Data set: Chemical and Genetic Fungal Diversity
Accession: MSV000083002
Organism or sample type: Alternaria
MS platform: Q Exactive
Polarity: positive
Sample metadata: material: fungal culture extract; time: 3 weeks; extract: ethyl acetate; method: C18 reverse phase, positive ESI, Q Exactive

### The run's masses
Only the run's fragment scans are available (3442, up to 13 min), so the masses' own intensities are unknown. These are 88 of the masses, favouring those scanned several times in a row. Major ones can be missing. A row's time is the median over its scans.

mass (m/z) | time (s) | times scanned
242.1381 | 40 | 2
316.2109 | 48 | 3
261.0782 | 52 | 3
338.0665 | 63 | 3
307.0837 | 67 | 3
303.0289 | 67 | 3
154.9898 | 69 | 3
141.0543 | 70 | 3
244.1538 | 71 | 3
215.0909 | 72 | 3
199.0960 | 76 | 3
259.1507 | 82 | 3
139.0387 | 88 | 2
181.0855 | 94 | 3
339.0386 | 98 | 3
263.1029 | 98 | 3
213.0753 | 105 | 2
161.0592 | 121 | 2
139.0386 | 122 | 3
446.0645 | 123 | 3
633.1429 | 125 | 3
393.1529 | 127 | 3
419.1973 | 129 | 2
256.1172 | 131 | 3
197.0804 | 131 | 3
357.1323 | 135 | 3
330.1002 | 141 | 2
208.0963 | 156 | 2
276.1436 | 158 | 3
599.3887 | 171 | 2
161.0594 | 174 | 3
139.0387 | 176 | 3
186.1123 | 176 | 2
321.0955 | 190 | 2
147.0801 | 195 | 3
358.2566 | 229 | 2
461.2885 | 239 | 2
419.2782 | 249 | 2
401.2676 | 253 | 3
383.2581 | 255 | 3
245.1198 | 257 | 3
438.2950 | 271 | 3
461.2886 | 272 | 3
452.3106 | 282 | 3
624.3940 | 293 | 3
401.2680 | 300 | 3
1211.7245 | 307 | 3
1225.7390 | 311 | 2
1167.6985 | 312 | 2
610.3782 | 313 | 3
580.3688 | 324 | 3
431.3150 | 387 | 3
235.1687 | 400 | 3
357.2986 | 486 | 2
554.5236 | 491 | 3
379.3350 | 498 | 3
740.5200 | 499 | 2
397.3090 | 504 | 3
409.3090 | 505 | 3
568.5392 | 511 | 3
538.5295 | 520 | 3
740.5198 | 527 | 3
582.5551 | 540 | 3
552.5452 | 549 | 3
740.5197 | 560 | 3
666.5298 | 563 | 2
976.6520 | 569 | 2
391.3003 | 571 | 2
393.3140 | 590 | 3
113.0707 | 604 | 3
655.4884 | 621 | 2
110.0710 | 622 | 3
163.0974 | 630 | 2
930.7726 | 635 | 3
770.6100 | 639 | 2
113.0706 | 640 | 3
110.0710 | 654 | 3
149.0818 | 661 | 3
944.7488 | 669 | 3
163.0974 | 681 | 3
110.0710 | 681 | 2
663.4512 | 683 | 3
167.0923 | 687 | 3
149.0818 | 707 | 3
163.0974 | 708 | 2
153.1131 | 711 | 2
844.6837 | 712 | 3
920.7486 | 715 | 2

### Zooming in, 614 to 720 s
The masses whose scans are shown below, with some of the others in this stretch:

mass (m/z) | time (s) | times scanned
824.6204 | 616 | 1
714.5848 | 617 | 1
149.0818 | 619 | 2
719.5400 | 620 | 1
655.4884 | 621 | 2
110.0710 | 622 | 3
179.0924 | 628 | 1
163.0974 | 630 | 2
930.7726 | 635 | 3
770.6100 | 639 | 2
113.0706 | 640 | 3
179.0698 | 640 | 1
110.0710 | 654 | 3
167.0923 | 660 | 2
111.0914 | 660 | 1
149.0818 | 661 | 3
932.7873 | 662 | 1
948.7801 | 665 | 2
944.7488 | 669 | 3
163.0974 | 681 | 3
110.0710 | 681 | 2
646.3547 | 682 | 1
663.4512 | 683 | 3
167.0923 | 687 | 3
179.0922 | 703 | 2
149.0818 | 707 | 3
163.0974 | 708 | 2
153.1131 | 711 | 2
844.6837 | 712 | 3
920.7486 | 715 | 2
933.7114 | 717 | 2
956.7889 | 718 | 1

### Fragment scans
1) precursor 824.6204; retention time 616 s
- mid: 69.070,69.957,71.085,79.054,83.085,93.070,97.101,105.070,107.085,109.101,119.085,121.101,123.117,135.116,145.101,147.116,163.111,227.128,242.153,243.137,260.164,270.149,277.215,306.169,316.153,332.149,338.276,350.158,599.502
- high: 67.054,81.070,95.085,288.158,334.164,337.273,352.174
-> By mass alone: 163.111 C11H15O+, 147.116 C11H15+, 145.101 C11H13+, 135.116 C10H15+, 123.117 C9H15+, 119.085 C9H11+, 109.101 C8H13+, 107.085 C8H11+, 105.070 C8H9+, 97.101 C7H13+, 95.085 C7H11+, 93.070 C7H9+, 83.085 C6H11+, 81.070 C6H9+, 79.054 C6H7+, 71.085 C5H11+, 69.070 C5H9+, 67.054 C5H7+. No formula scored well. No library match.

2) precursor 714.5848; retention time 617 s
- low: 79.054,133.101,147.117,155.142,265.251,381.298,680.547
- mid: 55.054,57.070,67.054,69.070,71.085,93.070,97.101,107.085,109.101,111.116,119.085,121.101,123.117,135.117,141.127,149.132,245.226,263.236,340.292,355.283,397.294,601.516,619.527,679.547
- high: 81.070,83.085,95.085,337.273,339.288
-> Mass differences fit H2O + NH3 to 679.547. Ranked ion formulas (unconfirmed): C41H80NO8+, score 0.86. Top candidate: [M+H]+ of C41H79NO8. Assuming C41H80NO8+: fragments: 679.547 C41H75O7+, 619.527 C39H71O5+, 601.516 C39H69O4+, 397.294 C23H41O5+, 381.298 C23H41O4+, 355.283 C21H39O4+, 339.288 C21H39O3+, 337.273 C21H37O3+, 265.251 C18H33O+, 263.236 C18H31O+, 245.226 C18H29+, 155.142 C10H19O+, 149.132 C11H17+, 147.117 C11H15+, 141.127 C9H17O+, 135.117 C10H15+, 133.101 C10H13+, 123.117 C9H15+, 119.085 C9H11+, 111.116 C8H15+, 109.101 C8H13+, 107.085 C8H11+, 97.101 C7H13+, 95.085 C7H11+, 93.070 C7H9+, 83.085 C6H11+, 81.070 C6H9+, 79.054 C6H7+, 71.085 C5H11+, 69.070 C5H9+, 67.054 C5H7+, 57.070 C4H9+, 55.054 C4H7+. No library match.

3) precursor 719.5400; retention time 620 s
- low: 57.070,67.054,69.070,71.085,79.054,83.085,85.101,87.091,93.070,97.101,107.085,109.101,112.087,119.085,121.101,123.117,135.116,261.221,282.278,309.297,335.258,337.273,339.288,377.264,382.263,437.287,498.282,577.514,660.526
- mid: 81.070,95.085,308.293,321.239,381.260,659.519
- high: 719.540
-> Mass differences fit C2H4O2 to 659.519. By mass alone: 135.116 C10H15+, 123.117 C9H15+, 119.085 C9H11+, 112.087 C5H10N3+, 109.101 C8H13+, 107.085 C8H11+, 97.101 C7H13+, 95.085 C7H11+, 93.070 C7H9+, 87.091 C4H11N2+, 85.101 C6H13+, 83.085 C6H11+, 81.070 C6H9+, 79.054 C6H7+, 71.085 C5H11+, 69.070 C5H9+, 67.054 C5H7+, 57.070 C4H9+. Ranked ion formulas (unconfirmed): C41H76NaO8+, score 0.14. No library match.

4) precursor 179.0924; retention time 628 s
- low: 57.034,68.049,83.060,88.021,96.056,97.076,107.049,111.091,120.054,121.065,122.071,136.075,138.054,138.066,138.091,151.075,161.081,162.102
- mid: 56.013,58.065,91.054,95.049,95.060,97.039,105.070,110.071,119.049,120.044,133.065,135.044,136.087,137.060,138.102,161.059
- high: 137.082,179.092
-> C8H11N4O+; most likely C8H10N4O as [M+H]+. No structure assigned.
Annotated peaks:
m/z 56.013 C2H2NO+
m/z 57.034 C3H5O+
m/z 58.065 C3H8N+
m/z 68.049 C4H6N+
m/z 83.060 C4H7N2+ (C4H4N2O lost)
m/z 95.049 C6H7O+ (C2H4N4 lost)
m/z 95.060 C5H7N2+ (C3H4N2O lost)
m/z 96.056 C4H6N3+ (C4H5NO lost)
m/z 97.039 C4H5N2O+ (C4H6N2 lost)
m/z 97.076 C5H9N2+ (C3H2N2O lost)
m/z 110.071 C5H8N3+ (C3H3NO lost)
m/z 111.091 C6H11N2+ (C2N2O lost)
m/z 120.044 C7H6NO+ (CH5N3 lost)
m/z 122.071 C6H8N3+ (C2H3NO lost)
m/z 136.087 C7H10N3+ (HNCO lost)
m/z 137.082 C6H9N4+ (C2H2O lost)
m/z 138.066 C6H8N3O+ (C2H3N lost)
m/z 161.081 C8H9N4+ (H2O lost)
m/z 179.092 C8H11N4O+ (precursor)

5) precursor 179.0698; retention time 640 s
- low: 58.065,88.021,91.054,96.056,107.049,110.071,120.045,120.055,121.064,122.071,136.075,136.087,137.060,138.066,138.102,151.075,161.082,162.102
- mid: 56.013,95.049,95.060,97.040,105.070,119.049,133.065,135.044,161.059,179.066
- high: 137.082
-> C10H11O3+; most likely C10H10O3 as [M+H]+. No structure assigned.

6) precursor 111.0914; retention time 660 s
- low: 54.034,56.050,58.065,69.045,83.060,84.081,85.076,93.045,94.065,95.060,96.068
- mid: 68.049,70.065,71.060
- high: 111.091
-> Ion formula C6H11N2+; adduct and structure open.
Annotated peaks:
m/z 54.034 C3H4N+ (C3H7N lost)
m/z 56.050 C3H6N+ (C3H5N lost)
m/z 58.065 C3H8N+ (C3H3N lost)
m/z 68.049 C4H6N+ (C2H5N lost)
m/z 69.045 C3H5N2+ (C3H6 lost)
m/z 70.065 C4H8N+ (C2H3N lost)
m/z 71.060 C3H7N2+ (C3H4 lost)
m/z 83.060 C4H7N2+ (C2H4 lost)
m/z 84.081 C5H10N+ (HCN lost)
m/z 85.076 C4H9N2+ (C2H2 lost)
m/z 94.065 C6H8N+ (NH3 lost)
m/z 95.060 C5H7N2+ (CH4 lost)
m/z 111.091 C6H11N2+ (precursor)

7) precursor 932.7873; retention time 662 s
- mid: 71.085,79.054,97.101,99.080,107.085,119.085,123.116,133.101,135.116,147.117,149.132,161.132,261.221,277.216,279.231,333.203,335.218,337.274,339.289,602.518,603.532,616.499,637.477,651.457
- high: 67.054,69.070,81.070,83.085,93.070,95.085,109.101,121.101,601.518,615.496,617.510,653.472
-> Best ion formula, uncertain: C57H106NO8+.
Annotated peaks:
m/z 67.054 C5H7+
m/z 69.070 C5H9+
m/z 71.085 C5H11+
m/z 79.054 C6H7+
m/z 81.070 C6H9+
m/z 83.085 C6H11+
m/z 93.070 C7H9+
m/z 95.085 C7H11+
m/z 97.101 C7H13+
m/z 99.080 C6H11O+
m/z 107.085 C8H11+
m/z 109.101 C8H13+
m/z 119.085 C9H11+
m/z 123.116 C9H15+
m/z 133.101 C10H13+
m/z 135.116 C10H15+
m/z 147.117 C11H15+
m/z 149.132 C11H17+
m/z 161.132 C12H17+
m/z 261.221 C18H29O+
m/z 277.216 C18H29O2+
m/z 279.231 C18H31O2+
m/z 337.274 C21H37O3+
m/z 339.289 C21H39O3+
m/z 601.518 C39H69O4+
m/z 603.532 C39H71O4+
m/z 615.496 C39H67O5+
m/z 617.510 C39H69O5+

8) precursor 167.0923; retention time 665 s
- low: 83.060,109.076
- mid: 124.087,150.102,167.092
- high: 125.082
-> C7H11N4O+; most likely C7H10N4O as [M+H]+. No structure assigned. Likely class: Organonitrogen compounds.
Structure candidates for C7H10N4O [M+H]+, most likely first:
CC(=O)Nc1nc(C)nc(C)n1 (in silico) 0.06
CC(=O)Nc1nnc(C)c(C)n1 (in silico) 0.05
N-[6-(methylamino)pyrimidin-4-yl]acetamide, CNc1cc(NC(C)=O)ncn1 0.04
not listed 0.85
Annotated peaks:
m/z 83.060 C4H7N2+ (C3H4N2O lost)
m/z 109.076 C6H9N2+ (CH2N2O lost)
m/z 124.087 C6H10N3+ (HNCO lost)
m/z 125.082 C5H9N4+ (C2H2O lost)
m/z 167.092 C7H11N4O+ (precursor)

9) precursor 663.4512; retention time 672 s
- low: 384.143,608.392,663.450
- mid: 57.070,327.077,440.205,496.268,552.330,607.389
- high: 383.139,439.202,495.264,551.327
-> [M+H]+ of Tris(2,4-di-tert-butylphenyl)phosphate (C42H63O4P); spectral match. CC(C)(C)c1ccc(OP(=O)(Oc2ccc(C(C)(C)C)cc2C(C)(C)C)Oc2ccc(C(C)(C)C)cc2C(C)(C)C)c(C(C)(C)C)c1.
Annotated peaks:
m/z 327.077 C18H16O4P+
m/z 383.139 C22H24O4P+
m/z 439.202 C26H32O4P+
m/z 495.264 C30H40O4P+
m/z 551.327 C34H48O4P+
m/z 607.389 C38H56O4P+ (C4H8 lost)
m/z 663.450 C42H64O4P+ (precursor)

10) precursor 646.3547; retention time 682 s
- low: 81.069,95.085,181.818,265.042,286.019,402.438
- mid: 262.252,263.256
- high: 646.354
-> By mass alone: 95.085 C7H11+, 81.069 C6H9+. No formula scored well. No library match.

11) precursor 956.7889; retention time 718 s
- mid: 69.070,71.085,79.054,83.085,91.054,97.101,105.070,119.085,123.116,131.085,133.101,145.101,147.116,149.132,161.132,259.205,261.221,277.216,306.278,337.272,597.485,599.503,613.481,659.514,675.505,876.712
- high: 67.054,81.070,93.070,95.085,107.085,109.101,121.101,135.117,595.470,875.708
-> Best ion formula, uncertain: C57H107NNaO8+. This ion alone may not settle the call.
Annotated peaks:
m/z 67.054 C5H7+
m/z 69.070 C5H9+
m/z 71.085 C5H11+
m/z 79.054 C6H7+
m/z 81.070 C6H9+
m/z 83.085 C6H11+
m/z 91.054 C7H7+
m/z 93.070 C7H9+
m/z 95.085 C7H11+
m/z 97.101 C7H13+
m/z 105.070 C8H9+
m/z 107.085 C8H11+
m/z 109.101 C8H13+
m/z 119.085 C9H11+
m/z 123.116 C9H15+
m/z 131.085 C10H11+
m/z 133.101 C10H13+
m/z 135.117 C10H15+
m/z 145.101 C11H13+
m/z 147.116 C11H15+
m/z 149.132 C11H17+
m/z 161.132 C12H17+
m/z 259.205 C18H27O+
m/z 261.221 C18H29O+
m/z 277.216 C18H29O2+
m/z 306.278 C20H36NO+
m/z 337.272 C21H37O3+
m/z 597.485 C37H66NaO4+
m/z 599.503 C39H67O4+
m/z 613.481 C37H66NaO5+
m/z 675.505 C38H70NNaO7+•

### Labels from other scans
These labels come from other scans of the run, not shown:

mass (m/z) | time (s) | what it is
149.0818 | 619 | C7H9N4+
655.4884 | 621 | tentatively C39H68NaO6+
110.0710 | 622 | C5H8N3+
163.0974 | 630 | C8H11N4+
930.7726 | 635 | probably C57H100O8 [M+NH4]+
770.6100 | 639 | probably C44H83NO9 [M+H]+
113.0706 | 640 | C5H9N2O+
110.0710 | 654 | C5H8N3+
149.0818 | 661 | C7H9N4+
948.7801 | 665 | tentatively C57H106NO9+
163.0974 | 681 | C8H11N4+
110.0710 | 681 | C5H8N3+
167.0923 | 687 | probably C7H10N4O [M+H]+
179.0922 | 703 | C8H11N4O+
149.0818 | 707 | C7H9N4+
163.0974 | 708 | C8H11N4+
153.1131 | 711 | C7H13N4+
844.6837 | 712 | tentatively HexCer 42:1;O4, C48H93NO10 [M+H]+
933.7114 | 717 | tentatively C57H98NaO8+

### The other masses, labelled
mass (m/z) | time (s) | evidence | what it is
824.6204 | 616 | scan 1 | not assigned
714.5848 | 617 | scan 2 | not assigned
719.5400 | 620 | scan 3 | not assigned
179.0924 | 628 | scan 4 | probably C8H10N4O [M+H]+
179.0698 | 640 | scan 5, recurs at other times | probably C10H10O3 [M+H]+ (perhaps background, or a peak's tail)
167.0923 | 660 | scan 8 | probably C7H10N4O [M+H]+
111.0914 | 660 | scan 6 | C6H11N2+
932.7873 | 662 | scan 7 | tentatively C57H106NO8+
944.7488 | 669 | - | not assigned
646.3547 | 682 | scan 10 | not assigned
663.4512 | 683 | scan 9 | putatively Tris(2,4-di-tert-butylphenyl)phosphate, C42H63O4P [M+H]+, usually a lab contaminant
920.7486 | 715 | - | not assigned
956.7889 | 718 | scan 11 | tentatively C57H107NNaO8+